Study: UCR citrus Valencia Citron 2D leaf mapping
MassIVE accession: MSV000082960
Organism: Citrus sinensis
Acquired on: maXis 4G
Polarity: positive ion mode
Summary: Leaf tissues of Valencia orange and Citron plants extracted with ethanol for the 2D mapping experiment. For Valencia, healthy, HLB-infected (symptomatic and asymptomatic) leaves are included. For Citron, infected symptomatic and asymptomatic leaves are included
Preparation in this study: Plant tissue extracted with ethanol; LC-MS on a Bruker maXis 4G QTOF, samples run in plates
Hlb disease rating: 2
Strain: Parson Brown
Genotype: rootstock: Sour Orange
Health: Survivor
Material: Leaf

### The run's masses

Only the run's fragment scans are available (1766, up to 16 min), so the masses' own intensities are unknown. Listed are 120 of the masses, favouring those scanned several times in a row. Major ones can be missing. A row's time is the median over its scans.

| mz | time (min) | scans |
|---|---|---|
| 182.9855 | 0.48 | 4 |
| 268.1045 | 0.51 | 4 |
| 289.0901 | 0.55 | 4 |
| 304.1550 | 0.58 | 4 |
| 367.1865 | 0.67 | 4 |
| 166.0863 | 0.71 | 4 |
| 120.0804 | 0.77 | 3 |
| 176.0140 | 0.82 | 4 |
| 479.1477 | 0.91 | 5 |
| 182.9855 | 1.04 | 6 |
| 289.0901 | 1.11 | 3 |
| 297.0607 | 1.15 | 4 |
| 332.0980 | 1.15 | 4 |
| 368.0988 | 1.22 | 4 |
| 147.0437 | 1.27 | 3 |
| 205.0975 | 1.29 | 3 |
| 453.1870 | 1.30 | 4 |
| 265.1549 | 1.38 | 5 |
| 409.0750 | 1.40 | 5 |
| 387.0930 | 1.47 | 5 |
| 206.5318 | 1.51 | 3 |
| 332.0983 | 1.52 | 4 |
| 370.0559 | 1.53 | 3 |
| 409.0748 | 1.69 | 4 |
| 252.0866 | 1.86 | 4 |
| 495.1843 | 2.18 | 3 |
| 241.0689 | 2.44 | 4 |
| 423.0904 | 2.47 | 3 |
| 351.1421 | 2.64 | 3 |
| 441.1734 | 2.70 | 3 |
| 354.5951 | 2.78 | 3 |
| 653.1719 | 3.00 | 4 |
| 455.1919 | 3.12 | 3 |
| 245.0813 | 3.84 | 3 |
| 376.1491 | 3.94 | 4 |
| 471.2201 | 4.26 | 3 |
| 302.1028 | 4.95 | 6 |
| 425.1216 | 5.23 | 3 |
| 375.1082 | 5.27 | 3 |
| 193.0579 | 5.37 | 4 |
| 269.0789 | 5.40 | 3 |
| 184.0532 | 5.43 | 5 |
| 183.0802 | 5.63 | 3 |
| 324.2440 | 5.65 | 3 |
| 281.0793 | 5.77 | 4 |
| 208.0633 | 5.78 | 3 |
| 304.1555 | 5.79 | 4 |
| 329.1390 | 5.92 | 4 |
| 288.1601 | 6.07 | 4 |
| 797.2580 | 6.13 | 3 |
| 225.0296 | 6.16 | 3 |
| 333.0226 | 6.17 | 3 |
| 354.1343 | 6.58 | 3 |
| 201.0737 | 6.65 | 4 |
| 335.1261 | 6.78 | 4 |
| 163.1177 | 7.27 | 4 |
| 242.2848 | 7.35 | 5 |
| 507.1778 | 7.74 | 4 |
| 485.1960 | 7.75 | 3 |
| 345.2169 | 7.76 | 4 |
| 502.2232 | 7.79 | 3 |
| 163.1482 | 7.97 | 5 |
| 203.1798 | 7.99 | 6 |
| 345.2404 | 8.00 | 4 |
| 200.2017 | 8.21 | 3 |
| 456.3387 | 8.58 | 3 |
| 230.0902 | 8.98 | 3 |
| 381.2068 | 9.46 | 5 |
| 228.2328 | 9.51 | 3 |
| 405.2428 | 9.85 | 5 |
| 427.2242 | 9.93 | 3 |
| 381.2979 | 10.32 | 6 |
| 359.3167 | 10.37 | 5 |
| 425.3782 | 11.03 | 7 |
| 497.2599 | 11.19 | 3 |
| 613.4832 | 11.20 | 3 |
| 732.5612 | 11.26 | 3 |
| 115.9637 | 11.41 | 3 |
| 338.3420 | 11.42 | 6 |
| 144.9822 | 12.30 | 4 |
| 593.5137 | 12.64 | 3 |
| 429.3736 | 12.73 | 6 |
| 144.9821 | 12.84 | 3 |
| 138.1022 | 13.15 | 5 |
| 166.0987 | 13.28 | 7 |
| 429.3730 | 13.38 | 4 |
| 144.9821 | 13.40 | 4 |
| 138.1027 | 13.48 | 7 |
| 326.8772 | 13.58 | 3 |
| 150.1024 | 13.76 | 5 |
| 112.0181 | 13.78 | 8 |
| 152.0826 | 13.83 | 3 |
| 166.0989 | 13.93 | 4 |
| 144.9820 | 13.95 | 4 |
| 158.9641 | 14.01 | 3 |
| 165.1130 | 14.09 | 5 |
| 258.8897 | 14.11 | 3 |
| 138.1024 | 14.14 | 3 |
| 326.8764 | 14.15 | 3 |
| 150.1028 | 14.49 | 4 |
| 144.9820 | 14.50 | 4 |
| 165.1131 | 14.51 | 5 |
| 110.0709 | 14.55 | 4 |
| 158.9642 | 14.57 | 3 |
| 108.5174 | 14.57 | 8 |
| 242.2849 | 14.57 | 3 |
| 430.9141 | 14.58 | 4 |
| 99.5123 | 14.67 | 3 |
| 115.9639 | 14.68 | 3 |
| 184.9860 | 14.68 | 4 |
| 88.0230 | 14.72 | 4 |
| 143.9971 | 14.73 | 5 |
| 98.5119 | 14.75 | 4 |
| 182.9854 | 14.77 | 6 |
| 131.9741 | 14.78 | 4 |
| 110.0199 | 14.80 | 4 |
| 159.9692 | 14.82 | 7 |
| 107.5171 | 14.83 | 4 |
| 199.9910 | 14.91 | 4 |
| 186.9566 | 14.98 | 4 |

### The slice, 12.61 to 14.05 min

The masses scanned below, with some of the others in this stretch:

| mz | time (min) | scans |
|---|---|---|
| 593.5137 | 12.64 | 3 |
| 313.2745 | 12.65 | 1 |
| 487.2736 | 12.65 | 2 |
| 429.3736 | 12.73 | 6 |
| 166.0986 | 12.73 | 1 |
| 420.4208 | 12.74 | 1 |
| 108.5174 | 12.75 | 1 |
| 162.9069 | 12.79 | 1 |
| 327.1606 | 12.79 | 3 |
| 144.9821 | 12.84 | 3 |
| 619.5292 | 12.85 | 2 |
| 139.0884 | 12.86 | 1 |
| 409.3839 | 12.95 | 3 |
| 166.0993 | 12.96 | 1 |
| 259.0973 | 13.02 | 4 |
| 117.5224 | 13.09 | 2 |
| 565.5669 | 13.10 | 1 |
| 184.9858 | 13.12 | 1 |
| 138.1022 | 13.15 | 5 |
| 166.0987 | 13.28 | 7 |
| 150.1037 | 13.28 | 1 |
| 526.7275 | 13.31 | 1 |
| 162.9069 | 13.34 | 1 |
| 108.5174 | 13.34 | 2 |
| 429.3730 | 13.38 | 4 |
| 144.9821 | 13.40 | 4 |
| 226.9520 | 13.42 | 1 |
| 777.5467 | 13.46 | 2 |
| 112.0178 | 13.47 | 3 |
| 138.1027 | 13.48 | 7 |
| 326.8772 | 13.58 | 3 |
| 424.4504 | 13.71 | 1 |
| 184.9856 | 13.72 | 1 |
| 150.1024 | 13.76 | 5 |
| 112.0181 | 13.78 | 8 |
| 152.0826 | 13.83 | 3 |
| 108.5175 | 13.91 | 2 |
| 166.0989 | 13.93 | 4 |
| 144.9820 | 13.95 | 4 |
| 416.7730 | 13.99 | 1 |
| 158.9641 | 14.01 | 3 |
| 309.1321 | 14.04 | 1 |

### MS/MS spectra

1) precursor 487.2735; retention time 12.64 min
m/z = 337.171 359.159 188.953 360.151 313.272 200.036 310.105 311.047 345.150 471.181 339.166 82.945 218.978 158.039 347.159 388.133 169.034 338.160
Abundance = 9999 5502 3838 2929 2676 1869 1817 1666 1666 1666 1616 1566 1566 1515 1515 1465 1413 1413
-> No formula scored well. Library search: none.

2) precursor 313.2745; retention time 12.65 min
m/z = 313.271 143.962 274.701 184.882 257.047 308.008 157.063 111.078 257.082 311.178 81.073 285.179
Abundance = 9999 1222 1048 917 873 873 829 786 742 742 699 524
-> Best ion formula, uncertain: C19H37O3+. May be an in-source fragment.

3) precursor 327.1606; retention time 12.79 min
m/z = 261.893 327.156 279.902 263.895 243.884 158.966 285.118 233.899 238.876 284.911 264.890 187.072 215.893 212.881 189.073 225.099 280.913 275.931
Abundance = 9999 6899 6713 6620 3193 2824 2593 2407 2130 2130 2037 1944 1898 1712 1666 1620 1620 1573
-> Best ion formula, uncertain: C20H23O4+. A better scan would help confirm this. Some main peaks are unassigned, so the spectrum may be mixed.

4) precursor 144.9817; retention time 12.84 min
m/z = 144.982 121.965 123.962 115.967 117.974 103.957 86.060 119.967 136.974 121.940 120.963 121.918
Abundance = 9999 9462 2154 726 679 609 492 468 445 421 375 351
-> Reads as inorganic or metal-containing ion.

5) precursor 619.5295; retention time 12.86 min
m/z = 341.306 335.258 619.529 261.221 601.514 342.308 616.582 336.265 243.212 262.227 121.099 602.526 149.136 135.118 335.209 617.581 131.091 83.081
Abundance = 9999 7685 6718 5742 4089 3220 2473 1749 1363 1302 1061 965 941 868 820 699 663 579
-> Best ion formula, uncertain: C39H71O5+.
Peaks:
- m/z 135.118 C10H15+
- m/z 243.212 C18H27+
- m/z 261.221 C18H29O+
- m/z 335.258 C21H35O3+
- m/z 341.306 C21H41O3+
- m/z 601.514 C39H69O4+ loss of H2O
- m/z 619.529 C39H71O5+ (precursor)

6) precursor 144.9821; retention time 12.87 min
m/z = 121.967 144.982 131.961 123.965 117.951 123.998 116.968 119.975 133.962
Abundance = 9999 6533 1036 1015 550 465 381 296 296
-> Reads as inorganic or metal-containing ion.

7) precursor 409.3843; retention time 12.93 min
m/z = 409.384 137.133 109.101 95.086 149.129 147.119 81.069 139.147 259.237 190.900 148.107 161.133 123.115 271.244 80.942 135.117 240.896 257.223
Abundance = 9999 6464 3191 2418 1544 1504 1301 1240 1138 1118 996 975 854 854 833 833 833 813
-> Ion formula C30H49+; adduct and structure open. A better scan would help confirm this.
Peaks:
- m/z 81.069 C6H9+
- m/z 95.086 C7H11+
- m/z 109.101 C8H13+
- m/z 135.117 C10H15+
- m/z 137.133 C10H17+
- m/z 139.147 C10H19+
- m/z 161.133 C12H17+
- m/z 271.244 C20H31+
- m/z 409.384 C30H49+ (precursor)

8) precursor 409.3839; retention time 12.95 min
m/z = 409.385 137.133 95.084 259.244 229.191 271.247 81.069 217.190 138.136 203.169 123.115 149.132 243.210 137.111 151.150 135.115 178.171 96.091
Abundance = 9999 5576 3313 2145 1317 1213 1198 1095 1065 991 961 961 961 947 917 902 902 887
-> Best ion formula, uncertain: C30H49+.
Peaks:
- m/z 81.069 C6H9+
- m/z 95.084 C7H11+
- m/z 123.115 C9H15+
- m/z 135.115 C10H15+
- m/z 137.133 C10H17+
- m/z 149.132 C11H17+
- m/z 243.210 C18H27+
- m/z 259.244 C19H31+
- m/z 409.385 C30H49+ (precursor)

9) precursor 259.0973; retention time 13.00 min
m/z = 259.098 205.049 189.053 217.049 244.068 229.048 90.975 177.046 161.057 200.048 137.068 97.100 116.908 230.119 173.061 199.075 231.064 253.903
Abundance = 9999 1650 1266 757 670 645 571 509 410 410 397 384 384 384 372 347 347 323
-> Ion C15H15O4+, likely [M+H]+ of C15H14O4; structure open.

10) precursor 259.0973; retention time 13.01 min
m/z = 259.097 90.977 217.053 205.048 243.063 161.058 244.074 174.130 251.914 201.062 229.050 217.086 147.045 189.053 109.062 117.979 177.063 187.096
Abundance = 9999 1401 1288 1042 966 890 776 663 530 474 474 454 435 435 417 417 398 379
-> Best ion formula, uncertain: C15H15O4+.

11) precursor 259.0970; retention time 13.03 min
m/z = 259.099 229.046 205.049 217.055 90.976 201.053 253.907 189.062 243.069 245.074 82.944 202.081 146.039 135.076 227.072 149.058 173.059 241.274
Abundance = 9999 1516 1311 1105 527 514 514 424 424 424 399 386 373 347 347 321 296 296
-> Ion formula C15H15O4+; adduct and structure open.

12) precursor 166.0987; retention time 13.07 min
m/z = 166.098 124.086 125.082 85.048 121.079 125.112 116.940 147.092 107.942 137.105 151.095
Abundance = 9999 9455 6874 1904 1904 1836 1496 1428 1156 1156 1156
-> Best ion formula, uncertain: C8H12N3O+. A better scan would help confirm this.

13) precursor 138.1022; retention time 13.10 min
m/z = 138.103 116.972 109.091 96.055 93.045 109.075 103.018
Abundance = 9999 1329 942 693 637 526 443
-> Best ion formula, uncertain: C7H12N3+.

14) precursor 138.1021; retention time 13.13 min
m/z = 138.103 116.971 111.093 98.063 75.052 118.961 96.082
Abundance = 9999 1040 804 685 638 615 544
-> Best ion formula, uncertain: C7H12N3+. A better scan would help confirm this.

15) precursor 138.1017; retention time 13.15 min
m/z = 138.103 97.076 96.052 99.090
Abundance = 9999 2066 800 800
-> Ion formula C7H12N3+; adduct and structure open. A better scan would help confirm this.
Peaks:
- m/z 97.076 C5H9N2+ loss of C2H3N
- m/z 138.103 C7H12N3+ (precursor)

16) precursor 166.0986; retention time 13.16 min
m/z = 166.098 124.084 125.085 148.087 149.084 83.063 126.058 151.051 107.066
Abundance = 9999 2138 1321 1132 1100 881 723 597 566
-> Best ion formula, uncertain: C8H12N3O+. A better scan would help confirm this.

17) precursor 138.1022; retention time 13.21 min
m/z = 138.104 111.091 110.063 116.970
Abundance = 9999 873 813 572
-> Ion C7H12N3+, likely [M+H]+ of C7H11N3; structure open.

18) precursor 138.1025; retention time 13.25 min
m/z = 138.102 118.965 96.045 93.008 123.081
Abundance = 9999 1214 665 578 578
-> Best ion formula, uncertain: C7H12N3+.

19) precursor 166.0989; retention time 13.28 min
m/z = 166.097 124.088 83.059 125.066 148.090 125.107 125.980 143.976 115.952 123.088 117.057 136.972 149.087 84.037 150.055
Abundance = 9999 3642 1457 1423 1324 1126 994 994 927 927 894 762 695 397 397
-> Best ion formula, uncertain: C8H12N3O+. A better scan would help confirm this.

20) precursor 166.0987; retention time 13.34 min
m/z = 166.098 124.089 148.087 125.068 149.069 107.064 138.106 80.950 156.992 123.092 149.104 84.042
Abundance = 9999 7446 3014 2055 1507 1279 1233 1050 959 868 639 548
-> Best ion formula, uncertain: C8H12N3O+. A better scan would help confirm this.

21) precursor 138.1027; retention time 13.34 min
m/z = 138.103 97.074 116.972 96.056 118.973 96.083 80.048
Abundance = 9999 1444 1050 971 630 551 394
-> Ion formula C7H12N3+; adduct and structure open. A better scan would help confirm this.

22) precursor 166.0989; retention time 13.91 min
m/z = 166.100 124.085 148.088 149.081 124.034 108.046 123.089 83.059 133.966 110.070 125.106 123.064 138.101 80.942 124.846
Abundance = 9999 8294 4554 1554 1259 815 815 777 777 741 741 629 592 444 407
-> Neutral losses: H2O to 148.088. Candidate ion formulas, none certain: C8H12N3O+, score 0.53. If right, neutral C8H11N3O, [M+H]+. Assuming C8H12N3O+: assigned ions: 148.088 C8H10N3+, 138.101 C7H12N3+, 124.085 C6H10N3+, 110.070 C5H8N3+, 108.046 C6H6NO+, 83.059 C4H7N2+. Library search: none.

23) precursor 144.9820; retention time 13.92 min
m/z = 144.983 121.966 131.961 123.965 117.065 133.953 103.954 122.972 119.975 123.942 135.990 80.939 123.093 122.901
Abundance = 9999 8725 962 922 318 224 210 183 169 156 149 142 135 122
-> Reads as inorganic or metal-containing ion.

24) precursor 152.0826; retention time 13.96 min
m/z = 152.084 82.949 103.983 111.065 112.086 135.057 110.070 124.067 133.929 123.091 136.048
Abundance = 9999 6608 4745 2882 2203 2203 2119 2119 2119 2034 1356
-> Best ion formula, uncertain: C7H10N3O+. A better scan would help confirm this.

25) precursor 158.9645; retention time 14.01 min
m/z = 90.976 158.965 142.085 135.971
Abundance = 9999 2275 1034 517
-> Reads as salt cluster ion. A better scan would help confirm this.

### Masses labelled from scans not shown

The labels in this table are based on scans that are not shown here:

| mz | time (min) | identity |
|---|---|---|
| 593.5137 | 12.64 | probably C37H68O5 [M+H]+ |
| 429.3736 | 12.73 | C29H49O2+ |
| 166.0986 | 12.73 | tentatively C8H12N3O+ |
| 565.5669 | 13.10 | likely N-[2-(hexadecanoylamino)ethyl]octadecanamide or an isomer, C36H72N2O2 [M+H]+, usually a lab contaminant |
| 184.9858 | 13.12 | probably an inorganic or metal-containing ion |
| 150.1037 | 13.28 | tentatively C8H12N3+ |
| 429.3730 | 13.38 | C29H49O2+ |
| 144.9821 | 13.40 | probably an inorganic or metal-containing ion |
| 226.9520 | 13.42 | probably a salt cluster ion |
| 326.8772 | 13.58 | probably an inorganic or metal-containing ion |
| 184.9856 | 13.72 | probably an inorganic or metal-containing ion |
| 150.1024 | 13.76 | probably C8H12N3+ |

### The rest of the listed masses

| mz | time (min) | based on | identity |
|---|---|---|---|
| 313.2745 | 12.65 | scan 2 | tentatively C19H37O3+ |
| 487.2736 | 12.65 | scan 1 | unassigned |
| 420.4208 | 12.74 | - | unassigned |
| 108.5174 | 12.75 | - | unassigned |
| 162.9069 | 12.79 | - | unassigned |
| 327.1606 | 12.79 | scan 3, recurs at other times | tentatively C20H23O4+ (the spectrum may be mixed) (perhaps background, or a peak's tail) |
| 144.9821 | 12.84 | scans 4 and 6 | probably an inorganic or metal-containing ion |
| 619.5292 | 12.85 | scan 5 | tentatively C39H71O5+ |
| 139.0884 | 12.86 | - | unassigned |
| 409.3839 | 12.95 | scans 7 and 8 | probably C30H49+ |
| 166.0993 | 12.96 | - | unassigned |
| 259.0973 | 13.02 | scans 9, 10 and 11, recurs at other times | probably C15H14O4 [M+H]+ (perhaps background, or a peak's tail) |
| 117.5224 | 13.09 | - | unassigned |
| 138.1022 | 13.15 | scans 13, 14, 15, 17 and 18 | probably C7H11N3 [M+H]+ |
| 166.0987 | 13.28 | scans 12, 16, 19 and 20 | tentatively C8H12N3O+ |
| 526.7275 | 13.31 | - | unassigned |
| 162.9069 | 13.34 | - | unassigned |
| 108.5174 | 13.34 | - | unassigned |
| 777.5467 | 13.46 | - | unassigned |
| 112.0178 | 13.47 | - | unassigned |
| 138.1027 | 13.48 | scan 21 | probably C7H12N3+ |
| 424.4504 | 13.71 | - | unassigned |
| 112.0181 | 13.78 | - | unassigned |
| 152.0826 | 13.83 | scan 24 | tentatively C7H10N3O+ |
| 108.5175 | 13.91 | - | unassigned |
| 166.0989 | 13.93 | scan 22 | unassigned |
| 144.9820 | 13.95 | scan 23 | probably an inorganic or metal-containing ion |
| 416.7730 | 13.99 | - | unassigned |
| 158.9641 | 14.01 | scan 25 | probably a salt cluster ion |
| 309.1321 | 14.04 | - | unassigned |